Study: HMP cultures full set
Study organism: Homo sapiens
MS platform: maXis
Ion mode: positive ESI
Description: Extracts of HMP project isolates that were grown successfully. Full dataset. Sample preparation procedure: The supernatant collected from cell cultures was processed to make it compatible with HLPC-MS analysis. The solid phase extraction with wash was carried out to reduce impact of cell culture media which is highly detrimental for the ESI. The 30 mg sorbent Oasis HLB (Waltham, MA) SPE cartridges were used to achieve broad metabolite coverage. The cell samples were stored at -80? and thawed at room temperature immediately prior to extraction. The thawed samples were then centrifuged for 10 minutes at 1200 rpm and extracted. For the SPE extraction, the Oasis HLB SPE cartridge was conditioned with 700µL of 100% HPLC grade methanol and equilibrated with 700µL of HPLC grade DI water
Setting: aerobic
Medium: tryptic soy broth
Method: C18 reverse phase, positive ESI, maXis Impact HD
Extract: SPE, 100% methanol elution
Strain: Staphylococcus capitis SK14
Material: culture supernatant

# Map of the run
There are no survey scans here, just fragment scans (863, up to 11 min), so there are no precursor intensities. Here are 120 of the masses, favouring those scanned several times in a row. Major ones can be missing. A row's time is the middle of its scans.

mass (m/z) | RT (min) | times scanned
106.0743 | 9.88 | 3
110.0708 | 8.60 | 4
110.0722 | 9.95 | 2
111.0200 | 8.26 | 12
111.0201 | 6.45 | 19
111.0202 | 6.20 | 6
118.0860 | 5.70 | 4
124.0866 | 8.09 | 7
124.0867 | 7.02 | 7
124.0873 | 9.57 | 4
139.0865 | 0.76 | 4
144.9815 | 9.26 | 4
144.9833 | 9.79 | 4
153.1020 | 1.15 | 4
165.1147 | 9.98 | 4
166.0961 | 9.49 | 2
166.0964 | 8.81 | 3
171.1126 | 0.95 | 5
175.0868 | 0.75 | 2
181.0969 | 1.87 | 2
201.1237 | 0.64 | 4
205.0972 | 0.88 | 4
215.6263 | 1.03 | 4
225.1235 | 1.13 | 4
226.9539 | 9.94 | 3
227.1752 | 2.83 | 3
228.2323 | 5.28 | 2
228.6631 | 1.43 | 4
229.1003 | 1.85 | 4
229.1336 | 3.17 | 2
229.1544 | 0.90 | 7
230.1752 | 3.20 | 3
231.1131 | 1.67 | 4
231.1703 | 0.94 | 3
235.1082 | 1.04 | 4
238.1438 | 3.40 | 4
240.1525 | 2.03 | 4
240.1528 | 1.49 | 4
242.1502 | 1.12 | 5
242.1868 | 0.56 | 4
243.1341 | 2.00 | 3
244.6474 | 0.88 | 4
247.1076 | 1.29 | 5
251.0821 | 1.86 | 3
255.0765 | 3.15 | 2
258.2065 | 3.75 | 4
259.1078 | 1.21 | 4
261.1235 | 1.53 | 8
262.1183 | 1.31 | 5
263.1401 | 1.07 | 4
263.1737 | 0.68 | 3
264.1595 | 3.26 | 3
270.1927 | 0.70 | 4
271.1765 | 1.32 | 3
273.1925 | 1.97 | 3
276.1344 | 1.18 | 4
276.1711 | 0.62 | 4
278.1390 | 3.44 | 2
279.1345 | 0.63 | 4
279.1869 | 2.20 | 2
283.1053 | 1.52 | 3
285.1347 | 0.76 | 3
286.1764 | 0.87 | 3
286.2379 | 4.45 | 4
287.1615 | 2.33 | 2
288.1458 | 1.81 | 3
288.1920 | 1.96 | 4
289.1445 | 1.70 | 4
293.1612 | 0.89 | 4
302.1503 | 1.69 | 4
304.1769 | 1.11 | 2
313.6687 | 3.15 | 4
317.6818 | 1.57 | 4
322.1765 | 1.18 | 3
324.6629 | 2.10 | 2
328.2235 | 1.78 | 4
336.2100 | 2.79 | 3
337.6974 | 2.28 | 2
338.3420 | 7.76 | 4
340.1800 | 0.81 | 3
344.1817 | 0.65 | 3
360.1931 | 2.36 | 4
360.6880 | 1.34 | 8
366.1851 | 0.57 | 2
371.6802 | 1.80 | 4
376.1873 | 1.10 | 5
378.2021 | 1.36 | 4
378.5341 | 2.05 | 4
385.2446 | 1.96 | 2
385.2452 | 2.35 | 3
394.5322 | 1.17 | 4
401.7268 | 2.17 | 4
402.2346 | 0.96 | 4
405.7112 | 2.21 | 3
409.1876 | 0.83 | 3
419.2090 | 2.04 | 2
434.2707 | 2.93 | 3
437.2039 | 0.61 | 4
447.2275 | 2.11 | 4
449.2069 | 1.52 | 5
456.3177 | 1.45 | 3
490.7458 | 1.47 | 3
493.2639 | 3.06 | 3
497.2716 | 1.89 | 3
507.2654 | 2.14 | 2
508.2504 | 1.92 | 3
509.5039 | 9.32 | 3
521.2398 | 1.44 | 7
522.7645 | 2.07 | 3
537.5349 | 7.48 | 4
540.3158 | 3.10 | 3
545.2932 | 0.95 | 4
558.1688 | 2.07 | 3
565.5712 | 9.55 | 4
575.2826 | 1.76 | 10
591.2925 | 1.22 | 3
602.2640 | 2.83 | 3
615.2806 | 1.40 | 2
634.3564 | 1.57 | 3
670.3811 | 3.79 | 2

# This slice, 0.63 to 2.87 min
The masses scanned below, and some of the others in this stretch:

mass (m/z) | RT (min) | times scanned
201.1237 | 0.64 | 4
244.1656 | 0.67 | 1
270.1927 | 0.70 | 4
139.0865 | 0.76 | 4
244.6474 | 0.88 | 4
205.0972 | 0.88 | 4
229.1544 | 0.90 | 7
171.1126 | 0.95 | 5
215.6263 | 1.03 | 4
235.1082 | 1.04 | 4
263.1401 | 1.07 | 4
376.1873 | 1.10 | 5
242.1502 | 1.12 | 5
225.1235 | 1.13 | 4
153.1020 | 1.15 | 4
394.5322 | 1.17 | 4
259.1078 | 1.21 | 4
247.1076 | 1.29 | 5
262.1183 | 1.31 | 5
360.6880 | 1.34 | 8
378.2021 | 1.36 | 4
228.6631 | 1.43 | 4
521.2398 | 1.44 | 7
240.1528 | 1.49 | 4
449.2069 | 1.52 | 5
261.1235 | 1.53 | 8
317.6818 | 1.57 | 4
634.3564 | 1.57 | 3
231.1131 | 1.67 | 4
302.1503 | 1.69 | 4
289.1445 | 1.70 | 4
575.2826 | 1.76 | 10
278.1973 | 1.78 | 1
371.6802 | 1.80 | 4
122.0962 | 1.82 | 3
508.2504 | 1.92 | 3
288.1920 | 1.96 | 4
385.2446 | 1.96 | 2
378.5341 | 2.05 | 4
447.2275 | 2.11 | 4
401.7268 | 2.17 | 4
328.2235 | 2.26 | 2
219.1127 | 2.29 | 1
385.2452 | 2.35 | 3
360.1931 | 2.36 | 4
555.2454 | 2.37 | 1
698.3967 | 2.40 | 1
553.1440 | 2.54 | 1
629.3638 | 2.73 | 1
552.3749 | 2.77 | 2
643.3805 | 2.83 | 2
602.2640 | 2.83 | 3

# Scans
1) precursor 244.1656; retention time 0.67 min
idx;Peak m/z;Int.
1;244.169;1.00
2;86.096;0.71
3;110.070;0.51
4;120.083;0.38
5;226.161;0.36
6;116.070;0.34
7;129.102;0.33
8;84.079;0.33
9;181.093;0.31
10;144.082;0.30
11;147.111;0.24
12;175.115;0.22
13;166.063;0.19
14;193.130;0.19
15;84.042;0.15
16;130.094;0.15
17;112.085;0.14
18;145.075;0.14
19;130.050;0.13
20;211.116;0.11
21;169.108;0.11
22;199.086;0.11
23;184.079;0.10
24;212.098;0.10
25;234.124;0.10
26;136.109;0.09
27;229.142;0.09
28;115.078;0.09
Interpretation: Small ions: 130.050 C5H8NO3+, 116.070 C5H10NO2+, 86.096 C5H12N+. Often a marker: 86.096 (leucine or isoleucine immonium); isomers are possible. No formula scored well. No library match.

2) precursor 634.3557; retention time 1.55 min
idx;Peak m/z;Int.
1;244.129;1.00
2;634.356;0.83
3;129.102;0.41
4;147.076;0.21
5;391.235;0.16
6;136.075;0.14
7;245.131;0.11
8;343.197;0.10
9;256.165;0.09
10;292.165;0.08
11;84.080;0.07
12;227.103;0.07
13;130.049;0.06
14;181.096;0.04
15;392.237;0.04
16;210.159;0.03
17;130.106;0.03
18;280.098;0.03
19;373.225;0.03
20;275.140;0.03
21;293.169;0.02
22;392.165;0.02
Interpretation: C30H48N7O8+; most likely C30H47N7O8 as [M+H]+. No structure assigned. (p = 0.99).
Chance of each structure for C30H47N7O8 [M+H]+:
- CC(C)C(NC(=O)C(CCCCN)NC(=O)C(N)Cc1ccc(O)cc1)C(=O)N1CCCC1C(=O)NC(CCC(N)=O)C(=O)O (in silico) (0.21)
- CC(C)C(NC(=O)C(Cc1ccc(O)cc1)NC(=O)C(N)CCCCN)C(=O)N1CCCC1C(=O)NC(CCC(N)=O)C(=O)O (in silico) (0.04)
- none of these (0.75)

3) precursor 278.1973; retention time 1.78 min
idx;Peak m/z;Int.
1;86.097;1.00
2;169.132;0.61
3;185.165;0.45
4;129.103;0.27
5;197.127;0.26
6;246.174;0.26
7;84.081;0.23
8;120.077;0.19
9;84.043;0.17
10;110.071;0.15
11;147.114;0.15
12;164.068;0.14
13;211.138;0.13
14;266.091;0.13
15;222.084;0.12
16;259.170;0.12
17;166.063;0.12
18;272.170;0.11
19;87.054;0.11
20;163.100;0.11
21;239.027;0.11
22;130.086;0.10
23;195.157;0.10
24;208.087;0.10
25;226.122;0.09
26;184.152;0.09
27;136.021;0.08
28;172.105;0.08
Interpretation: Small ions: 130.086 C6H12NO2+, 110.071 C5H8N3+, 86.097 C5H12N+. Often a marker: 110.071 (histidine immonium), 86.097 (leucine or isoleucine immonium); isomers are possible. No formula scored well. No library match.

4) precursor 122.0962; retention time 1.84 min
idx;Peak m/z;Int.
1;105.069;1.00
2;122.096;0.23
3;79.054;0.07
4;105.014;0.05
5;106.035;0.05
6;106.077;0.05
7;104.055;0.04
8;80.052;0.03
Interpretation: Composition C8H12N+; not identified further. (p = 1.00) Class: Benzene and substituted derivatives.

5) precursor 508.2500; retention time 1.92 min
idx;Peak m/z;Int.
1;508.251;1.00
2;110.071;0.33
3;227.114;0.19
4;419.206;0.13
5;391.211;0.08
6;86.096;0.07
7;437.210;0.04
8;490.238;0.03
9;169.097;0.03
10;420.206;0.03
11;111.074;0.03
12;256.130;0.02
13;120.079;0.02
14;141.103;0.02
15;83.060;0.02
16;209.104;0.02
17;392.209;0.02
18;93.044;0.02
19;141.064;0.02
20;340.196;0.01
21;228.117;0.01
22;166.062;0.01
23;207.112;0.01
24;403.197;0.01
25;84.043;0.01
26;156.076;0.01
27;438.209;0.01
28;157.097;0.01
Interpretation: C22H34N7O7+; most likely C22H33N7O7 as [M+H]+. No structure assigned. (p = 0.91).
Chance of each structure for C22H33N7O7 [M+H]+:
- CCC(C)C(NC(=O)CNC(=O)C1CCC(=O)N1)C(=O)NC(Cc1cnc[nH]1)C(=O)NC(C)C(=O)O (in silico) (0.21)
- none of these (0.79)

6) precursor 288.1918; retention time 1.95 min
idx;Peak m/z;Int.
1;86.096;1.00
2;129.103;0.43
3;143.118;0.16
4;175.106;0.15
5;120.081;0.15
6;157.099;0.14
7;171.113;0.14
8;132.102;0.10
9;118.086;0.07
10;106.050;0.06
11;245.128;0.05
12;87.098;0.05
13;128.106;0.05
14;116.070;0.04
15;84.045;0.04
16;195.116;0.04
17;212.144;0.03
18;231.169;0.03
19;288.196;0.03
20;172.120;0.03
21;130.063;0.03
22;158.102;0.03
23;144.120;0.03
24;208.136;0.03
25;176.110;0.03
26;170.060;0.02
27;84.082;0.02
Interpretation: C13H26N3O4+; most likely C13H25N3O4 as [M+H]+. No structure assigned. (p = 0.97).
Chance of each structure for C13H25N3O4 [M+H]+:
- Gly-Val-Leu, CC(C)CC(NC(=O)C(NC(=O)CN)C(C)C)C(=O)O (0.10)
- Gly-Leu-Val, CC(C)CC(NC(=O)CN)C(=O)NC(C(=O)O)C(C)C (0.08)
- Leu-Gly-Val, CC(C)CC(N)C(=O)NCC(=O)NC(C(=O)O)C(C)C (0.07)
- Gly-Ile-Val, CCC(C)C(NC(=O)CN)C(=O)NC(C(=O)O)C(C)C (0.06)
- Gly-Val-Ile, CCC(C)C(NC(=O)C(NC(=O)CN)C(C)C)C(=O)O (0.05)
- none of these (0.64)

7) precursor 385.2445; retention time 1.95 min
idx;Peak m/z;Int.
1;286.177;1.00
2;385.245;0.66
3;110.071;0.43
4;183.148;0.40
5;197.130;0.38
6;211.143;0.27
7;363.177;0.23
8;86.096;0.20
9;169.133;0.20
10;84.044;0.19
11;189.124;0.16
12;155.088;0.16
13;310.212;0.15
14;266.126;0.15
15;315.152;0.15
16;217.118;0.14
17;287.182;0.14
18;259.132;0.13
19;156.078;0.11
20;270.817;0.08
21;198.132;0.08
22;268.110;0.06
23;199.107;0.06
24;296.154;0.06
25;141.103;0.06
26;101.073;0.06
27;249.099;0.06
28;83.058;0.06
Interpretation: C18H33N4O5+; most likely C18H32N4O5 as [M+H]+. No structure assigned. (p = 0.96).
Chance of each structure for C18H32N4O5 [M+H]+:
- CC(C)CC(NC(=O)C1CCCN1C(=O)C(N)C(C)C)C(=O)NCC(=O)O (in silico) (0.15)
- CCC(C)C(NC(=O)C1CCCN1C(=O)C(N)C(C)C)C(=O)NCC(=O)O (in silico) (0.04)
- none of these (0.81)

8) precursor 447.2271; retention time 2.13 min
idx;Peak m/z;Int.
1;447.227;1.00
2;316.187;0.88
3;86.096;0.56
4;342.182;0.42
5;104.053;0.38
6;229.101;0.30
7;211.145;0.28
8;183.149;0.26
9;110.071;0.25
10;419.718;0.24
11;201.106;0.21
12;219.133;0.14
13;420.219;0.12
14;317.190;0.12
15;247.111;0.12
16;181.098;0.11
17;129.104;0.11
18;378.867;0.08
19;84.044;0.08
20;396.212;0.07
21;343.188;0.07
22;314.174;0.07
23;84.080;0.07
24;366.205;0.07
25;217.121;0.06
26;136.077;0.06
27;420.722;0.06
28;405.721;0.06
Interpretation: C19H35N4O6S+; most likely C19H34N4O6S as [M+H]+. No structure assigned. (p = 0.99)

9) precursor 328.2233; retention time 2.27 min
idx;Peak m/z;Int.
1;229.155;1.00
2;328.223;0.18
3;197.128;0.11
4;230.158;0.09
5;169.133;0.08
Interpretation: C16H30N3O4+; most likely C16H29N3O4 as [M+H]+. No structure assigned. (p = 0.99).
Chance of each structure for C16H29N3O4 [M+H]+:
- Diprotin B, CC(C)CC(NC(=O)C1CCCN1C(=O)C(N)C(C)C)C(=O)O (0.50)
- CCC(C)C(NC(=O)C1CCCN1C(=O)C(N)C(C)C)C(=O)O (0.31)
- none of these (0.19)

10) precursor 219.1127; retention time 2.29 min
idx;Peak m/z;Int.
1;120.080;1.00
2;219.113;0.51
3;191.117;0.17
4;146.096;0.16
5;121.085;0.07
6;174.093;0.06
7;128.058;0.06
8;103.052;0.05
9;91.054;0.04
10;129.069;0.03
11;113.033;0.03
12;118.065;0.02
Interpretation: C12H15N2O2+; most likely C12H14N2O2 as [M+H]+. No structure assigned. (p = 0.99).
Chance of each structure for C12H14N2O2 [M+H]+:
- Cyclo(L-Phe-Ala), CC1NC(=O)C(Cc2ccccc2)NC1=O (0.45)
- none of these (0.55)

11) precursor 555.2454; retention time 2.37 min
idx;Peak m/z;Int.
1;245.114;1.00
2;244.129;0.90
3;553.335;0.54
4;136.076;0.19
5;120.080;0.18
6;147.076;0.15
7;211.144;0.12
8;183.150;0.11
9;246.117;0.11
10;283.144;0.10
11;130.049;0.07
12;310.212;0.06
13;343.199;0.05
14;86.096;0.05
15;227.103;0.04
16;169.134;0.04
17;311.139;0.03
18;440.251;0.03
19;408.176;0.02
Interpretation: C28H35N4O8+; most likely C28H34N4O8 as [M+H]+. No structure assigned. (p = 0.98).
Chance of each structure for C28H34N4O8 [M+H]+:
- NC(Cc1ccccc1)C(=O)NC(Cc1ccc(O)cc1)C(=O)N1CCCC1C(=O)NC(CCC(=O)O)C(=O)O (in silico) (0.21)
- none of these (0.79)

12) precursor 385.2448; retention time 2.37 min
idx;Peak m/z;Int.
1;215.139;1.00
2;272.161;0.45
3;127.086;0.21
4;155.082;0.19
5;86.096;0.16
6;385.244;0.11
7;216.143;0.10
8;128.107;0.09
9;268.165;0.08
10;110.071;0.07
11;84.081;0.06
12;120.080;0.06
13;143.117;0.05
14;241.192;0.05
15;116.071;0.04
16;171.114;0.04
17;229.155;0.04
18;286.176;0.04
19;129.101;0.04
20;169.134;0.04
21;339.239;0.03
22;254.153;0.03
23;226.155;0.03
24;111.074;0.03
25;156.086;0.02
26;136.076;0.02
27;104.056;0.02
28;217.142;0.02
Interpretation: C18H33N4O5+; most likely C18H32N4O5 as [M+H]+. No structure assigned. (p = 0.96). Class: Polypeptides.
Chance of each structure for C18H32N4O5 [M+H]+:
- CCC(C)C(N)C(=O)NCC(=O)N1CCCC1C(=O)NC(C(=O)O)C(C)C (in silico) (0.11)
- CC(C)CC(N)C(=O)NCC(=O)N1CCCC1C(=O)NC(C(=O)O)C(C)C (in silico) (0.11)
- none of these (0.78)

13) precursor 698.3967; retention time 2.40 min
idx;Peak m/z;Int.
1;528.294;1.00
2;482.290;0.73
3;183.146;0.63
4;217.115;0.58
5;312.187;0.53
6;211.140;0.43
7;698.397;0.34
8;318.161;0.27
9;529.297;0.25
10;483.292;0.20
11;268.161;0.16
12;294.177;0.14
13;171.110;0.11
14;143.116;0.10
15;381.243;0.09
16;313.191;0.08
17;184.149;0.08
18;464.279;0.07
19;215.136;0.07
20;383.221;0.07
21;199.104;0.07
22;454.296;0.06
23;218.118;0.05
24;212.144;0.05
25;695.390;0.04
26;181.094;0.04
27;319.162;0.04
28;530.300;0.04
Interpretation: Ranked ion formulas (unconfirmed): C36H57N3NaO9+ 0.34. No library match.

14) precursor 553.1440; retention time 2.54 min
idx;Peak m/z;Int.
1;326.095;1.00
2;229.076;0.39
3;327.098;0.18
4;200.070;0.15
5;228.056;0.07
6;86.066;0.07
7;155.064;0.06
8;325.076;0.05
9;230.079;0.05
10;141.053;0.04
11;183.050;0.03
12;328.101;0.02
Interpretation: No formula scored well. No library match.

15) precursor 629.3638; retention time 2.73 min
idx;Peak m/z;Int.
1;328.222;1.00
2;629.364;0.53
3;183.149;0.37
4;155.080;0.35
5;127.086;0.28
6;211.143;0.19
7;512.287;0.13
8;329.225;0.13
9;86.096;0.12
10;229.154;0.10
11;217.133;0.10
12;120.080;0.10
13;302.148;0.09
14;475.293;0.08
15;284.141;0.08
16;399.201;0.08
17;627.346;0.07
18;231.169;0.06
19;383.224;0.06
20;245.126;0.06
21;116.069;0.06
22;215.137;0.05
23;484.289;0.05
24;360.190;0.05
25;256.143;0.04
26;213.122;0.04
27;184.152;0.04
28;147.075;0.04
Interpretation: [M+H]+ of C32H48N6O7; a weak lead is CCC(C)C(NC(=O)C1CCCN1C(=O)C(Cc1ccccc1)NC(=O)C1CCCN1C(=O)CN)C(=O)NC(C(=O)O)C(C)C or something close to it. (p = 0.52).
Chance of each structure for C32H48N6O7 [M+H]+:
- CCC(C)C(NC(=O)C1CCCN1C(=O)C(Cc1ccccc1)NC(=O)C1CCCN1C(=O)CN)C(=O)NC(C(=O)O)C(C)C (0.42)
- CC(C)CC(NC(=O)C1CCCN1C(=O)C(Cc1ccccc1)NC(=O)C1CCCN1C(=O)CN)C(=O)NC(C(=O)O)C(C)C (in silico) (0.07)
- none of these (0.51)

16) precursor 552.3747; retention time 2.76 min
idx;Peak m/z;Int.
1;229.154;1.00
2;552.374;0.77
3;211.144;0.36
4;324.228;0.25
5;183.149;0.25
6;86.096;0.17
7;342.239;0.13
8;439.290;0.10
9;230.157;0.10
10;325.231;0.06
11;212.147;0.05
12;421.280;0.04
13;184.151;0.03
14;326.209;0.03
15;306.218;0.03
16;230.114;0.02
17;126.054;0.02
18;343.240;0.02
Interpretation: C28H50N5O6+; most likely C28H49N5O6 as [M+H]+. No structure assigned. (p = 0.98).
Chance of each structure for C28H49N5O6 [M+H]+:
- CC(C)CC(N)C(=O)N1CCCC1C(=O)NC(CC(C)C)C(=O)N1CCCC1C(=O)NC(CC(C)C)C(=O)O (0.33)
- CCC(C)C(N)C(=O)N1CCCC1C(=O)NC(C(=O)N1CCCC1C(=O)NC(C(=O)O)C(C)CC)C(C)CC (in silico) (0.10)
- none of these (0.57)

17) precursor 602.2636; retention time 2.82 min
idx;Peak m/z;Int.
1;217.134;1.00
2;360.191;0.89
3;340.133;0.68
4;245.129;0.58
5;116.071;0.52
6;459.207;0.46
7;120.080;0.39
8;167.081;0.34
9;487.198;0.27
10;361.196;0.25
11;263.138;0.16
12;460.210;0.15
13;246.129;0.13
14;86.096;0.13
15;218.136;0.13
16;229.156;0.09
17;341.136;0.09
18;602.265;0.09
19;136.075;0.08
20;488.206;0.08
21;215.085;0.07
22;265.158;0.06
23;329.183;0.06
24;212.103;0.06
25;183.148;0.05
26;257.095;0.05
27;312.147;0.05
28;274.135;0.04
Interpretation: C29H40N5O7S+; most likely C29H39N5O7S as [M+H]+. No structure assigned. (p = 0.99).
Chance of each structure for C29H39N5O7S [M+H]+:
- CSCCC(NC(=O)C1CCC(=O)N1)C(=O)N1CCCC1C(=O)NC(Cc1ccccc1)C(=O)N1CCCC1C(=O)O (in silico) (0.21)
- none of these (0.79)

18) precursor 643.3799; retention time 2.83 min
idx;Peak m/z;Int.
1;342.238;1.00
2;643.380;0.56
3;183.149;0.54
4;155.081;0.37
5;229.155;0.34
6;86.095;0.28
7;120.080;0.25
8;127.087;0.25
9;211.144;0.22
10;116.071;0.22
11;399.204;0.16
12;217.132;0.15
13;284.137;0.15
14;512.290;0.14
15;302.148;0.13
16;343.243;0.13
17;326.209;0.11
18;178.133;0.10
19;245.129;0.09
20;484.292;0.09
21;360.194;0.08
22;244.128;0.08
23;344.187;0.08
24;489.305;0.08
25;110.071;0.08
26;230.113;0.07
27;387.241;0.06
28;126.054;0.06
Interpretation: [M+H]+ of C33H50N6O7; a weak lead is CCC(C)C(NC(=O)C1CCCN1C(=O)C(Cc1ccccc1)NC(=O)C1CCCN1C(=O)CN)C(=O)NC(CC(C)C)C(=O)O or something close to it. (p = 0.50).
Chance of each structure for C33H50N6O7 [M+H]+:
- CCC(C)C(NC(=O)C1CCCN1C(=O)C(Cc1ccccc1)NC(=O)C1CCCN1C(=O)CN)C(=O)NC(CC(C)C)C(=O)O (0.19)
- CCC(C)C(NC(=O)C(NC(=O)C1CCCN1C(=O)C(Cc1ccccc1)NC(=O)C1CCCN1C(=O)CN)C(C)CC)C(=O)O (0.14)
- none of these (0.67)

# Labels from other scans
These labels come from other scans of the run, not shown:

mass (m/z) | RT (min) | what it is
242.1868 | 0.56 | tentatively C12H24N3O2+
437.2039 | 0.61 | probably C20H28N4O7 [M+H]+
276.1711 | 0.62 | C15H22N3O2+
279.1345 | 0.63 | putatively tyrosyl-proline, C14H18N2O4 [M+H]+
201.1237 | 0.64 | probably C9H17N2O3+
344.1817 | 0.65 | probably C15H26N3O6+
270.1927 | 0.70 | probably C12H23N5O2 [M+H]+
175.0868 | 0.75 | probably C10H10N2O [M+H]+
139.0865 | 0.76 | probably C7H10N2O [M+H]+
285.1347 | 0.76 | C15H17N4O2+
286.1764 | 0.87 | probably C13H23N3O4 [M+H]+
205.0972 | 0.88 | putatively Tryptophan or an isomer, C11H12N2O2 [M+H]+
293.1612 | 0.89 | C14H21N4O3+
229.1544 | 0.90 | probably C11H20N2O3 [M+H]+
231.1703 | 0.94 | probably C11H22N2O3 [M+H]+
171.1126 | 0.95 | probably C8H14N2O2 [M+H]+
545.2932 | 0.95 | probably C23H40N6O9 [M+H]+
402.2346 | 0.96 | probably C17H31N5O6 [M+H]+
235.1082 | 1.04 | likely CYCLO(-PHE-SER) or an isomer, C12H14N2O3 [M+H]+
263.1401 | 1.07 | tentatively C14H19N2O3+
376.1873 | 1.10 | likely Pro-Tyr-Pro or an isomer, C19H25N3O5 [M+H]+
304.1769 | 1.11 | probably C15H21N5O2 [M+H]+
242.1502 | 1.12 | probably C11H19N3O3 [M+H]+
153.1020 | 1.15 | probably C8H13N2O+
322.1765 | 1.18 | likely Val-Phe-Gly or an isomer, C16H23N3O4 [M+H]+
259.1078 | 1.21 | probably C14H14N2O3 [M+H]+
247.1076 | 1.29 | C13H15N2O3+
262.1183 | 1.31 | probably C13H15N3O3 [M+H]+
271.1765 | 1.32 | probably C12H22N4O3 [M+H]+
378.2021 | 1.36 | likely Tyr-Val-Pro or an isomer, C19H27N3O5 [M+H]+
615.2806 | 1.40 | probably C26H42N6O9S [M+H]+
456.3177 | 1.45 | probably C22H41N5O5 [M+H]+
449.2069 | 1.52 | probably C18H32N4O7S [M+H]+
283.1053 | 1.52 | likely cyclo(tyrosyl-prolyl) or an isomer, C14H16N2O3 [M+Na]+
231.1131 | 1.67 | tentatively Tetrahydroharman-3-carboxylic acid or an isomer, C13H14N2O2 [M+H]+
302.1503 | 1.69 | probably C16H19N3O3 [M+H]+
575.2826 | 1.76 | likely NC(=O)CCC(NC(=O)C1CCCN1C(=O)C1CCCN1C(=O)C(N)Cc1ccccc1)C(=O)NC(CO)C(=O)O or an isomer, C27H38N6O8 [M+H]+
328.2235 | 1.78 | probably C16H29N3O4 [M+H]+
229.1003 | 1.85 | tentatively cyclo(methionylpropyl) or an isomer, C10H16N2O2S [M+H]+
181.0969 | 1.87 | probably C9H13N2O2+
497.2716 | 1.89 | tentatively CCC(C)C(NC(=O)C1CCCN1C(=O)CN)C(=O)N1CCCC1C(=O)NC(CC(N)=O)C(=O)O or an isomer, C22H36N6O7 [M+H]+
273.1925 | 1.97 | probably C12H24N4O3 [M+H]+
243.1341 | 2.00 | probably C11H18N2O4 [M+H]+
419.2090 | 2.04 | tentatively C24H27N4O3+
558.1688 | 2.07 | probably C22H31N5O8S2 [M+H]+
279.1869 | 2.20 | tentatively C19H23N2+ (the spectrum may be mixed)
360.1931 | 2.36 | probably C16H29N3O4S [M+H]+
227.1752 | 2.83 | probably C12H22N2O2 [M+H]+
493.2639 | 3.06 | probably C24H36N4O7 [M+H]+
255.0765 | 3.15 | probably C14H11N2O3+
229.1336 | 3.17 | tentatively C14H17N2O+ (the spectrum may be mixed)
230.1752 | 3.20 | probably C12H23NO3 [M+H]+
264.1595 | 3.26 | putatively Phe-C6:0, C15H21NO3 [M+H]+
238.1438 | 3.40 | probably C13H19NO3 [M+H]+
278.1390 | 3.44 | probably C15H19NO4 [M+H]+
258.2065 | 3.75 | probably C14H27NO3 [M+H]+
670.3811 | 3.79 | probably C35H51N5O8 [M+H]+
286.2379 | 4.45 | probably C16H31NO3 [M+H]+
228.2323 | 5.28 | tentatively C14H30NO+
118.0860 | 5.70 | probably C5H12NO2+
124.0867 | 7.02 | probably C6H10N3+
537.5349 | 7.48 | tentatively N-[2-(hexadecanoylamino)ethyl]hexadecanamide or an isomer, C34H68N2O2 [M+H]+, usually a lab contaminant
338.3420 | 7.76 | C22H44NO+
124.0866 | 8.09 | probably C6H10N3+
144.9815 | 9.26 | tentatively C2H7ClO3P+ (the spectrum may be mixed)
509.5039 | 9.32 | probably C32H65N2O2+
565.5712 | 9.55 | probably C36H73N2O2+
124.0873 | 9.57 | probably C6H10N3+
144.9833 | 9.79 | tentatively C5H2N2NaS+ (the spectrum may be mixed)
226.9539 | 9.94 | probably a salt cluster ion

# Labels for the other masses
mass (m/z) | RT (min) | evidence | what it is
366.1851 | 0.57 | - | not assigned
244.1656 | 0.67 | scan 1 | not assigned
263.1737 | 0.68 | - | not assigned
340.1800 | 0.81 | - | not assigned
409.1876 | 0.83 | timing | probably [2M+H]+ of the molecule that gives 205.0972 (putatively Tryptophan or an isomer)
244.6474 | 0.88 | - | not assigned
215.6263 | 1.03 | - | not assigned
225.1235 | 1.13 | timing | probably [M+H-NH3]+ of the molecule that gives 242.1502 (C11H19N3O3)
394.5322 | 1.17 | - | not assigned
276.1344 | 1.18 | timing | probably [M+NH4]+ of the molecule that gives 259.1078 (C14H14N2O3)
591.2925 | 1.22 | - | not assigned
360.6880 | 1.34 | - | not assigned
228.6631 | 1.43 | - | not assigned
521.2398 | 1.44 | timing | probably [2M+H]+ of the molecule that gives 283.1053 (likely cyclo(tyrosyl-prolyl) or an isomer)
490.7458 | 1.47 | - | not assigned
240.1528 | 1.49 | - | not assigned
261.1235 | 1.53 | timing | probably [M+H]+ of the molecule that gives 283.1053 (likely cyclo(tyrosyl-prolyl) or an isomer)
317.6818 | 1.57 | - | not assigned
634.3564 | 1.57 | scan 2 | probably C30H47N7O8 [M+H]+
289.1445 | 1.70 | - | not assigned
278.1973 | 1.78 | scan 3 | not assigned
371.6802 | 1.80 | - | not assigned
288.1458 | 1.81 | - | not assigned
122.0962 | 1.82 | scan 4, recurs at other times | C8H12N+ (perhaps background, or a peak's tail)
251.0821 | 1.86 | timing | probably [M+Na]+ of the molecule that gives 229.1003 (tentatively cyclo(methionylpropyl) or an isomer)
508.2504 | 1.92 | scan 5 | probably C22H33N7O7 [M+H]+
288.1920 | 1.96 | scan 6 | probably C13H25N3O4 [M+H]+
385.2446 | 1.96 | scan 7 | probably C18H32N4O5 [M+H]+
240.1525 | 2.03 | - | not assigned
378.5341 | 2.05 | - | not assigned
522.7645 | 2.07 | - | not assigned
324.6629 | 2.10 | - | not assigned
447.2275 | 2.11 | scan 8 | probably C19H34N4O6S [M+H]+
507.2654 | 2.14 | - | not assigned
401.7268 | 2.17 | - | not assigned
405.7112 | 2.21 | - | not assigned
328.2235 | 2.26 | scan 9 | probably C16H29N3O4 [M+H]+
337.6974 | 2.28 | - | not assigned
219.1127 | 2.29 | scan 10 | probably C12H14N2O2 [M+H]+
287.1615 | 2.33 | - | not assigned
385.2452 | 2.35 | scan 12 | probably C18H32N4O5 [M+H]+
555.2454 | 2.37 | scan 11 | probably C28H34N4O8 [M+H]+
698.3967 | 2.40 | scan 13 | not assigned
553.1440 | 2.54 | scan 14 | not assigned
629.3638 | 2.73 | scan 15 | tentatively CCC(C)C(NC(=O)C1CCCN1C(=O)C(Cc1ccccc1)NC(=O)C1CCCN1C(=O)CN)C(=O)NC(C(=O)O)C(C)C or an isomer, C32H48N6O7 [M+H]+
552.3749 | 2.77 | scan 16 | probably C28H49N5O6 [M+H]+
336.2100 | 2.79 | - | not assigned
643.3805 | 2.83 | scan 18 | tentatively CCC(C)C(NC(=O)C1CCCN1C(=O)C(Cc1ccccc1)NC(=O)C1CCCN1C(=O)CN)C(=O)NC(CC(C)C)C(=O)O or an isomer, C33H50N6O7 [M+H]+
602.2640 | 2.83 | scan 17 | probably C29H39N5O7S [M+H]+
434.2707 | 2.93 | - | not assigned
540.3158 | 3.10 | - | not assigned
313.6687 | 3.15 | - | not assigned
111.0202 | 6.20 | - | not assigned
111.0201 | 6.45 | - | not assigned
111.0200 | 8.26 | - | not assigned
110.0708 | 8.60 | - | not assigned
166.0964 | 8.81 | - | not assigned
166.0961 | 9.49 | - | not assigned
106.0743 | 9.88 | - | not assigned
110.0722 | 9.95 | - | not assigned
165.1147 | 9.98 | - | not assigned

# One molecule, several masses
- At 0.88 min, 2 masses probably come from one molecule, putatively Tryptophan or an isomer (C11H12N2O2): 205.0972 [M+H]+ and 409.1876 [2M+H]+.
- At 1.12 min, 2 masses probably come from one molecule, C11H19N3O3: 242.1502 [M+H]+ and 225.1235 [M+H-NH3]+.
- At 1.21 min, 2 masses probably come from one molecule, C14H14N2O3: 259.1078 [M+H]+ and 276.1344 [M+NH4]+.
- At 1.52 min, 3 masses probably come from one molecule, likely cyclo(tyrosyl-prolyl) or an isomer (C14H16N2O3): 283.1053 [M+Na]+, 261.1235 [M+H]+ and 521.2398 [2M+H]+.
- At 1.85 min, 2 masses probably come from one molecule, tentatively cyclo(methionylpropyl) or an isomer (C10H16N2O2S): 229.1003 [M+H]+ and 251.0821 [M+Na]+.